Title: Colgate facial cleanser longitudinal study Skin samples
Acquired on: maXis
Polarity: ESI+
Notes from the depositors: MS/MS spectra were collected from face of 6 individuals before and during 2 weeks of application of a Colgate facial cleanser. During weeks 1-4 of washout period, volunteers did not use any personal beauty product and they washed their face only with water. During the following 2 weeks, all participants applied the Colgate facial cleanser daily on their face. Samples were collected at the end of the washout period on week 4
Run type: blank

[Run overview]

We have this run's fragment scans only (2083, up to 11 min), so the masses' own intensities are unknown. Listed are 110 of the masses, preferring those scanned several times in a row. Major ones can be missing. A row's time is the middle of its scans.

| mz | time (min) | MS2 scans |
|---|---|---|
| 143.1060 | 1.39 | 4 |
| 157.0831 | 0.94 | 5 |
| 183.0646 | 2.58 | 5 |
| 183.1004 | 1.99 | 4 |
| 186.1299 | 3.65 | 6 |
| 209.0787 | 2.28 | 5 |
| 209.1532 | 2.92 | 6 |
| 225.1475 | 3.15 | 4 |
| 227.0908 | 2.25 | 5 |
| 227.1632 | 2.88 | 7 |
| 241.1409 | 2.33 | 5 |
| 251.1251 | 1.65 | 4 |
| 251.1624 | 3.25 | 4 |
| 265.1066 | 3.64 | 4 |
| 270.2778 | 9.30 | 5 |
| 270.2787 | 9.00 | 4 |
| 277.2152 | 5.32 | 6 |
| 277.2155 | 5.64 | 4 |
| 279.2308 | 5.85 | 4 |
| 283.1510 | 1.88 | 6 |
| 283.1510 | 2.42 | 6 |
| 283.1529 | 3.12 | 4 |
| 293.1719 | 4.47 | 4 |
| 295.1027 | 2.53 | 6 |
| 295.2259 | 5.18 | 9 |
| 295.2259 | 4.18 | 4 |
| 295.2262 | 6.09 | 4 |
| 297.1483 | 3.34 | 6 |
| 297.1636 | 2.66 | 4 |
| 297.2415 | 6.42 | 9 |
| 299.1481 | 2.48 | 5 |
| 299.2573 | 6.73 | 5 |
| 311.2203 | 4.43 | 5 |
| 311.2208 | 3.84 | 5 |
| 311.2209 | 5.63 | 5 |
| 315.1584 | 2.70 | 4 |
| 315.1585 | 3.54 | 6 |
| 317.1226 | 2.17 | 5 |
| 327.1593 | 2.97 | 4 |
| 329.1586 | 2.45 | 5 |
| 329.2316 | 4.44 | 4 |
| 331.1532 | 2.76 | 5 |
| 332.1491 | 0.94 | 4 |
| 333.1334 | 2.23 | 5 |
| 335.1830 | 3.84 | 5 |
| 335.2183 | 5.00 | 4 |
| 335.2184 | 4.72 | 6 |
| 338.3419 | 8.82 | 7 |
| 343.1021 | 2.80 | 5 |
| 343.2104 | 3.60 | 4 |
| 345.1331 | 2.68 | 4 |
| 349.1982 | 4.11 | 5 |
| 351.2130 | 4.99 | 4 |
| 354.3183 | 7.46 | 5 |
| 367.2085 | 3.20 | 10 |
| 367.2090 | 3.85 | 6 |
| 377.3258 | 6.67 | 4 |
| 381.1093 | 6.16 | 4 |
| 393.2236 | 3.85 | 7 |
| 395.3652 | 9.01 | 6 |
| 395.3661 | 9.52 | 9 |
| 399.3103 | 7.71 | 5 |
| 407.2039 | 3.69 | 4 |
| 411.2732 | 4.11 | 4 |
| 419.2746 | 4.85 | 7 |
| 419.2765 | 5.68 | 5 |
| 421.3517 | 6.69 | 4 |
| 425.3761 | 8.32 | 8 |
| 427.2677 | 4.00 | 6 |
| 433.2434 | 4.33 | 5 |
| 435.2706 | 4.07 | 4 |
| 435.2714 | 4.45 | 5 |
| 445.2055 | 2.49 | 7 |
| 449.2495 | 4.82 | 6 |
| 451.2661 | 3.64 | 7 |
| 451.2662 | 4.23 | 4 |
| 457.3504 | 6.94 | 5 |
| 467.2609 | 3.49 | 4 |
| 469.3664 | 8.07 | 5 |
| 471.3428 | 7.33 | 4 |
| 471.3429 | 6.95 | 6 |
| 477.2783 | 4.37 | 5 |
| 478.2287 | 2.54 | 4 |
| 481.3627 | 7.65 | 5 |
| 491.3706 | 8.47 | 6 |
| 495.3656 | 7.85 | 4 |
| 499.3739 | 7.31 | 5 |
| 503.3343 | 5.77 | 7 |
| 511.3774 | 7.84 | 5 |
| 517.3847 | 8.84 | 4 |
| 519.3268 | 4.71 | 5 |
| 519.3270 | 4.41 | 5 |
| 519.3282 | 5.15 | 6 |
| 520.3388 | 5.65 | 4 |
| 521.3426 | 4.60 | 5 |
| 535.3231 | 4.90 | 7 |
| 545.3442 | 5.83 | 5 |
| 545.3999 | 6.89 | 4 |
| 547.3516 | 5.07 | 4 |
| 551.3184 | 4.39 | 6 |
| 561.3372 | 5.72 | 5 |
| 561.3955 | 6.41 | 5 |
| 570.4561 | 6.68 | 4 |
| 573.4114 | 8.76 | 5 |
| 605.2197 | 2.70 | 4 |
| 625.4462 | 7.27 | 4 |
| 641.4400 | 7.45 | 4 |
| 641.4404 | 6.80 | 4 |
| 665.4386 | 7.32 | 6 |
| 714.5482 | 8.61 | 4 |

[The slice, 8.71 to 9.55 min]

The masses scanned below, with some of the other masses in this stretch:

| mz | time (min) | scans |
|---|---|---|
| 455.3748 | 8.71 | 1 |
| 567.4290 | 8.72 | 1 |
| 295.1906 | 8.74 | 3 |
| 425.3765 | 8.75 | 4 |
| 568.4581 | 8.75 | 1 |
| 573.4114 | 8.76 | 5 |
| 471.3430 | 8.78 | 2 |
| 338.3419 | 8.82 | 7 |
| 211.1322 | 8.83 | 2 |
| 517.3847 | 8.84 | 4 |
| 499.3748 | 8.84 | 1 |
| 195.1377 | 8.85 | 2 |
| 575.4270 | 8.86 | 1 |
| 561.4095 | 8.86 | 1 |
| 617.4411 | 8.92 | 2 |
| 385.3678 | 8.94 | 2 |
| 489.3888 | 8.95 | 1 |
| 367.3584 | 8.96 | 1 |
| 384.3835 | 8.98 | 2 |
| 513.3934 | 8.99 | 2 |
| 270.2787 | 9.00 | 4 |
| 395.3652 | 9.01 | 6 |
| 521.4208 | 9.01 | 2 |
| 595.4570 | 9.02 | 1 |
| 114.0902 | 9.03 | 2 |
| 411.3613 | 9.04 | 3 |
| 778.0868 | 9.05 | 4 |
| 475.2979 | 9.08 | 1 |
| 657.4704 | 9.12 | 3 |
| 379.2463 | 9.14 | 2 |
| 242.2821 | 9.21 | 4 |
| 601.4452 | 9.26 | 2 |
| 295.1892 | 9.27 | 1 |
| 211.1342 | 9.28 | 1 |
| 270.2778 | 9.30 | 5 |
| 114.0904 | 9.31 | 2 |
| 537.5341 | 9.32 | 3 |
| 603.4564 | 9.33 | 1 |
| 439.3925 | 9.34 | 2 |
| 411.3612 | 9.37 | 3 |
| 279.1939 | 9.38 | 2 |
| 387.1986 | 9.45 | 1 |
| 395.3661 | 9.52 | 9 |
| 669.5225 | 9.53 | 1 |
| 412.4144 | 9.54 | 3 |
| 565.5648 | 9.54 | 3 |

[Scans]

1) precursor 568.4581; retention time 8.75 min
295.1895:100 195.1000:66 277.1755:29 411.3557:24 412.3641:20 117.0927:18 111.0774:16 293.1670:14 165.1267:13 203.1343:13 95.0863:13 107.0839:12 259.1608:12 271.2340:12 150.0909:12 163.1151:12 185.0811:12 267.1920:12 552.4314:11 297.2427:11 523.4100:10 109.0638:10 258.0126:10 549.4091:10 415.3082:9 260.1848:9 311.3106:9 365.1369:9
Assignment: C33H62NO6+; most likely C33H58O6 as [M+NH4]+. No structure assigned. A better scan would help confirm this. Estimated probability 0.87.
Peak formulas, by exact mass: m/z 95.0863 C7H11+ | m/z 109.0638 C7H9O+ | m/z 150.0909 C9H12NO+ | m/z 165.1267 C11H17O+ | m/z 185.0811 C9H13O4+ | m/z 195.1000 C11H15O3+ | m/z 260.1848 C13H26NO4+ | m/z 295.1895 C17H27O4+ | m/z 297.2427 C18H33O3+ | m/z 415.3082 C23H43O6+

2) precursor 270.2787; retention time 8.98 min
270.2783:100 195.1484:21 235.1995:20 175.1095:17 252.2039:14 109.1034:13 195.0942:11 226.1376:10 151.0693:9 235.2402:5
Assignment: Best ion formula, uncertain: C17H36NO+. A better scan would help confirm this.

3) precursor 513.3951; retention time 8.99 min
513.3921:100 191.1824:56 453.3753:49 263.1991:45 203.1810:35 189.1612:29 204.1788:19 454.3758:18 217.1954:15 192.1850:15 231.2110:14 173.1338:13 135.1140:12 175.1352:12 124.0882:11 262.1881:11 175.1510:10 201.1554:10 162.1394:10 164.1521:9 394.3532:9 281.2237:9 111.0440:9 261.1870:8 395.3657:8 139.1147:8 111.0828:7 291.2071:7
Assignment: Best ion formula, uncertain: C33H53O4+.

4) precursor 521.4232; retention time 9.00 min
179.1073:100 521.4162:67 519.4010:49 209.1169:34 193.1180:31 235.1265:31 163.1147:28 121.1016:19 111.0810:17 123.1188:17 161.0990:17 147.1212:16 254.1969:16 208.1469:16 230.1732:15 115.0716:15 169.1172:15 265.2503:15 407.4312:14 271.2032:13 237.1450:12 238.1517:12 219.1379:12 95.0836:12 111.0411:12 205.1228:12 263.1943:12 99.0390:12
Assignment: Small ions: 121.1016 C9H13+, 111.0810 C7H11O+.

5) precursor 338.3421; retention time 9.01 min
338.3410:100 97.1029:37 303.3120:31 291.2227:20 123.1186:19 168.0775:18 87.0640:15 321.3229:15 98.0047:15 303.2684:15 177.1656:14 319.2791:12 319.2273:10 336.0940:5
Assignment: The ion is C22H44NO+. A better scan would help confirm this.

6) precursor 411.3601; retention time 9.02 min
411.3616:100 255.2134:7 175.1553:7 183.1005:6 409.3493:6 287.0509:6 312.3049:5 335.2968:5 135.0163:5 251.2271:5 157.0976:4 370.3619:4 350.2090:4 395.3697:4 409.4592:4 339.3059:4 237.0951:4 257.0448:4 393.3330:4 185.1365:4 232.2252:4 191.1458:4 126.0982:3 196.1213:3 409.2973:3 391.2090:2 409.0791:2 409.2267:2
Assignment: Best ion formula, uncertain: C29H47O+. A better scan would help confirm this.

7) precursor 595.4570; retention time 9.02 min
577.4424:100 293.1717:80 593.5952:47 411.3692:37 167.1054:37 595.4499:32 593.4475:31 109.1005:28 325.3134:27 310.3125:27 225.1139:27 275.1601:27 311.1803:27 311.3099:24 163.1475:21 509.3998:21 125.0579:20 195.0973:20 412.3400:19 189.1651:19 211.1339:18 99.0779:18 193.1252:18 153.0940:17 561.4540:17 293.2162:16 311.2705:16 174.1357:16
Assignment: Unknown.

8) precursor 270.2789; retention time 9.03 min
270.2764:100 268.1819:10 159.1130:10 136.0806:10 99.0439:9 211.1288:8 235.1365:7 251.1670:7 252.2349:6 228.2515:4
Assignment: Best ion formula, uncertain: C17H36NO+. A better scan would help confirm this.

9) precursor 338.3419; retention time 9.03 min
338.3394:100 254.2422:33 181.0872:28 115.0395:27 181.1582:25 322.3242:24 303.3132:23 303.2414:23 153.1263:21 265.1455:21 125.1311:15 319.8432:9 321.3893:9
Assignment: Best ion formula, uncertain: C22H44NO+. A better scan would help confirm this.

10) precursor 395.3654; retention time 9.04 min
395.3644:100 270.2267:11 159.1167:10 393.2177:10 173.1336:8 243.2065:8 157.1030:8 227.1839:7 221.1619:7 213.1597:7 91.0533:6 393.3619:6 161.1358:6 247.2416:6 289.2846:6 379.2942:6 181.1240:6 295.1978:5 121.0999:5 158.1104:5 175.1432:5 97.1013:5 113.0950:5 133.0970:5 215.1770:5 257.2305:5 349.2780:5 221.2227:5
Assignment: Best ion formula, uncertain: C29H47+. A better scan would help confirm this.

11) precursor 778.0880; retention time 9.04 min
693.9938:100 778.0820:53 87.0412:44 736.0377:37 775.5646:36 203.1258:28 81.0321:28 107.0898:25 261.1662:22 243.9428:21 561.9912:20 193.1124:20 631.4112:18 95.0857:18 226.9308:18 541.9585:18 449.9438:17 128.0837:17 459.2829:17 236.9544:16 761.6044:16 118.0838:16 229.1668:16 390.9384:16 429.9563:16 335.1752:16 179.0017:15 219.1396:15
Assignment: Mass differences fit C3H6 to 736.0377. Small ions: 95.0857 C7H11+.

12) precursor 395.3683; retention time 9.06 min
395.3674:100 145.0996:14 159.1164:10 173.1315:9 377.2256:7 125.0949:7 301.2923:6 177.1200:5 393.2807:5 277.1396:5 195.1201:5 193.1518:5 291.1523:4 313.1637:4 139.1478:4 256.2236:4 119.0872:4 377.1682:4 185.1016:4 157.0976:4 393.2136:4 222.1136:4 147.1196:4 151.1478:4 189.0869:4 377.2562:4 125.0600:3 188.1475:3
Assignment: Best ion formula, uncertain: C29H47+. A better scan would help confirm this.

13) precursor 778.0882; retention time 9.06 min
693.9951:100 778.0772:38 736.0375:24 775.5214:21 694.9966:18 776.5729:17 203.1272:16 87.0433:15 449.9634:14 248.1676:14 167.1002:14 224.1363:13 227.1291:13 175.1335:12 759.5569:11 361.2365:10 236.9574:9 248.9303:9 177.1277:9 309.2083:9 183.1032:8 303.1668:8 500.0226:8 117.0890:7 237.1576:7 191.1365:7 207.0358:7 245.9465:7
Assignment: Mass differences fit C3H6 to 736.0375. Small ions: 87.0433 C4H7O2+.

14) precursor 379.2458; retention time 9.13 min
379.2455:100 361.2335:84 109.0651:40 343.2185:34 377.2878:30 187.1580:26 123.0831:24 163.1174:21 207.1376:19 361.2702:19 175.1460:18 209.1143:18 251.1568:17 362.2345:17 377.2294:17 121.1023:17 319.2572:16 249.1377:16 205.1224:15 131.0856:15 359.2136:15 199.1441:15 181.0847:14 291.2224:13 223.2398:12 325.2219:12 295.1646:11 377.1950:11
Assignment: Best ion formula, uncertain: C22H35O5+. A better scan would help confirm this.

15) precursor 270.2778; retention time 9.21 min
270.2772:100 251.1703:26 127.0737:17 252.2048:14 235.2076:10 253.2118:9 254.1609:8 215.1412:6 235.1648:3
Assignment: The ion is C17H36NO+. A better scan would help confirm this.

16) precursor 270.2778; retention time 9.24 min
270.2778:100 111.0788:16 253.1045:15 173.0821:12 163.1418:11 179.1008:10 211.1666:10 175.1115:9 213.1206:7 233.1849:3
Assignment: Best ion formula, uncertain: C17H36NO+. A better scan would help confirm this.

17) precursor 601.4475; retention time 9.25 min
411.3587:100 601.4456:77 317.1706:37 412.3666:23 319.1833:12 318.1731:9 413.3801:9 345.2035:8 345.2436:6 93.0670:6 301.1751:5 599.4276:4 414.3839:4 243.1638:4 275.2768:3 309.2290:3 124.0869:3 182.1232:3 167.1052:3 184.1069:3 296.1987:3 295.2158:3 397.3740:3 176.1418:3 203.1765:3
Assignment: Best ion formula, uncertain: C37H61O6+. A better scan would help confirm this. Estimated probability 0.72.
Peak formulas, by exact mass: m/z 345.2035 C21H29O4+ | m/z 345.2436 C22H33O3+ | m/z 411.3587 C29H47O+ | m/z 413.3801 C29H49O+ | m/z 601.4456 precursor

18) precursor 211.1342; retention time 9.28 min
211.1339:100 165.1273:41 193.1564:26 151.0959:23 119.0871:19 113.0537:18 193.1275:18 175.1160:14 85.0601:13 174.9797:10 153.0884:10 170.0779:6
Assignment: The ion is C12H19O3+. A better scan would help confirm this.

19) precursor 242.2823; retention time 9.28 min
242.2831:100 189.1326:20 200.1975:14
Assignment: Best ion formula, uncertain: C16H36N+. A better scan would help confirm this.

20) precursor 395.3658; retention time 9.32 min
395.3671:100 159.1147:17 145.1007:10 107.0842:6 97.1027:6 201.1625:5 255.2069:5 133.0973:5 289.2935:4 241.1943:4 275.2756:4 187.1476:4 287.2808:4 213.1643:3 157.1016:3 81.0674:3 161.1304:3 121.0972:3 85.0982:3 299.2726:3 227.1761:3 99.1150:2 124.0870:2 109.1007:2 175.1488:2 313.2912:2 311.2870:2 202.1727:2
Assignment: Best ion formula, uncertain: C29H47+.

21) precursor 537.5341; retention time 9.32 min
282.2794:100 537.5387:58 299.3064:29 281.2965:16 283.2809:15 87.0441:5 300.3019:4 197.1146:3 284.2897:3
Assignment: Tentatively N-[2-(hexadecanoylamino)ethyl]hexadecanamide, CCCCCCCCCCCCCCCC(=O)NCCNC(=O)CCCCCCCCCCCCCCC or a related isomer (C34H68N2O2, [M+H]+). Estimated probability 0.65. Likely class: Fatty Acyls.
Peak formulas, by exact mass: m/z 87.0441 C4H7O2+ | m/z 281.2965 C18H37N2+ | m/z 282.2794 C18H36NO+ | m/z 299.3064 C18H39N2O+ | m/z 537.5387 precursor

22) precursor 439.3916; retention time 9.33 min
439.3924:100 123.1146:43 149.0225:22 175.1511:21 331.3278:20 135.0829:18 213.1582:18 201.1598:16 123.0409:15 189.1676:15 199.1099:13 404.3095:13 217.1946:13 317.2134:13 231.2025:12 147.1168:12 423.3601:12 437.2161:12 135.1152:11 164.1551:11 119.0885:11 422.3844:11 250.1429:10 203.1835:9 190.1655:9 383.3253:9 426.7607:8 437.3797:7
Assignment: Best ion formula, uncertain: C31H51O+. A better scan would help confirm this. Much of the strong signal is not assigned to this ion.

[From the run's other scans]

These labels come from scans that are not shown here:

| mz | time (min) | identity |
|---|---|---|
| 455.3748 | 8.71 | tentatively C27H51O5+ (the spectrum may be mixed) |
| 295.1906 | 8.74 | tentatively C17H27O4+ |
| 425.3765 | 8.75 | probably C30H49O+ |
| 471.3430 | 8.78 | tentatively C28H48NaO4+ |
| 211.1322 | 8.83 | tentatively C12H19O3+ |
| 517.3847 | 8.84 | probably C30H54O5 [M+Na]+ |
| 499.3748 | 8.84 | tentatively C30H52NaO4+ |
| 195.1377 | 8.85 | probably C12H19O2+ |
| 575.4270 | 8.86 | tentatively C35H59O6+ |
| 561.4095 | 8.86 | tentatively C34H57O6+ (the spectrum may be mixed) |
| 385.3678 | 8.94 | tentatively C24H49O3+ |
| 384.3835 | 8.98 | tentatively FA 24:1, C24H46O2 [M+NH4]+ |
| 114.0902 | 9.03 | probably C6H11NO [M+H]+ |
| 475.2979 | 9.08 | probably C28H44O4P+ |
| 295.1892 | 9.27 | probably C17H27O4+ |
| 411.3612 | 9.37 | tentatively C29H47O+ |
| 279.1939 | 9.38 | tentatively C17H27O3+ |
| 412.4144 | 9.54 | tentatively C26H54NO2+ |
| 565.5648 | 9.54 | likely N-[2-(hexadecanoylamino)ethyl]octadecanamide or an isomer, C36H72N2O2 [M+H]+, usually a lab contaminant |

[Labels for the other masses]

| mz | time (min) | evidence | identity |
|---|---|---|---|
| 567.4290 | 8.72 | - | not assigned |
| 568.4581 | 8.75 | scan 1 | probably C33H58O6 [M+NH4]+ |
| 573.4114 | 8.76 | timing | probably [M+Na]+ of the molecule that gives 568.4581 (C33H58O6) |
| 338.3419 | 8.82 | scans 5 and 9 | probably C22H44NO+ |
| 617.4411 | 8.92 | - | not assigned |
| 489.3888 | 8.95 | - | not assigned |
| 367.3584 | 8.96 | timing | probably [M+H]+ of the molecule that gives 384.3835 (tentatively FA 24:1) |
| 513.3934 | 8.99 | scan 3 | tentatively C33H53O4+ |
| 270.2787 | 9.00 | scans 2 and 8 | tentatively C17H36NO+ |
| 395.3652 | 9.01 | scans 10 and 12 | tentatively C29H47+ |
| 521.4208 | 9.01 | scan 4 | not assigned |
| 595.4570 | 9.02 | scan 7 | not assigned |
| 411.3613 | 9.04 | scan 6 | tentatively C29H47O+ |
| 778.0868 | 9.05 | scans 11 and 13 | not assigned |
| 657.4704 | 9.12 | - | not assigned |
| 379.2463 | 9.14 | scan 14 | tentatively C22H35O5+ |
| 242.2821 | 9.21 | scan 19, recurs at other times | tentatively C16H36N+ (perhaps background, or a peak's tail) |
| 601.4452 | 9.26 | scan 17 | tentatively C37H61O6+ |
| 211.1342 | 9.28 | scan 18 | probably C12H19O3+ |
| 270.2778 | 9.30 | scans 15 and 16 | probably C17H36NO+ |
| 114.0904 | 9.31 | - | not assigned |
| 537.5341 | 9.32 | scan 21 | tentatively N-[2-(hexadecanoylamino)ethyl]hexadecanamide or an isomer, C34H68N2O2 [M+H]+, usually a lab contaminant |
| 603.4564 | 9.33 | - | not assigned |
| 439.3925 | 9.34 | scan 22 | tentatively C31H51O+ (the spectrum may be mixed) |
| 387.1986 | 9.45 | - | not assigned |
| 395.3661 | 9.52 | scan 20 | tentatively C29H47+ |
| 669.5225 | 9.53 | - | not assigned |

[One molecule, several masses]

- At 8.75 min, 2 masses probably come from one molecule, C33H58O6: 568.4581 [M+NH4]+ and 573.4114 [M+Na]+.
- At 8.98 min, 2 masses probably come from one molecule, tentatively FA 24:1 (C24H46O2): 384.3835 [M+NH4]+ and 367.3584 [M+H]+.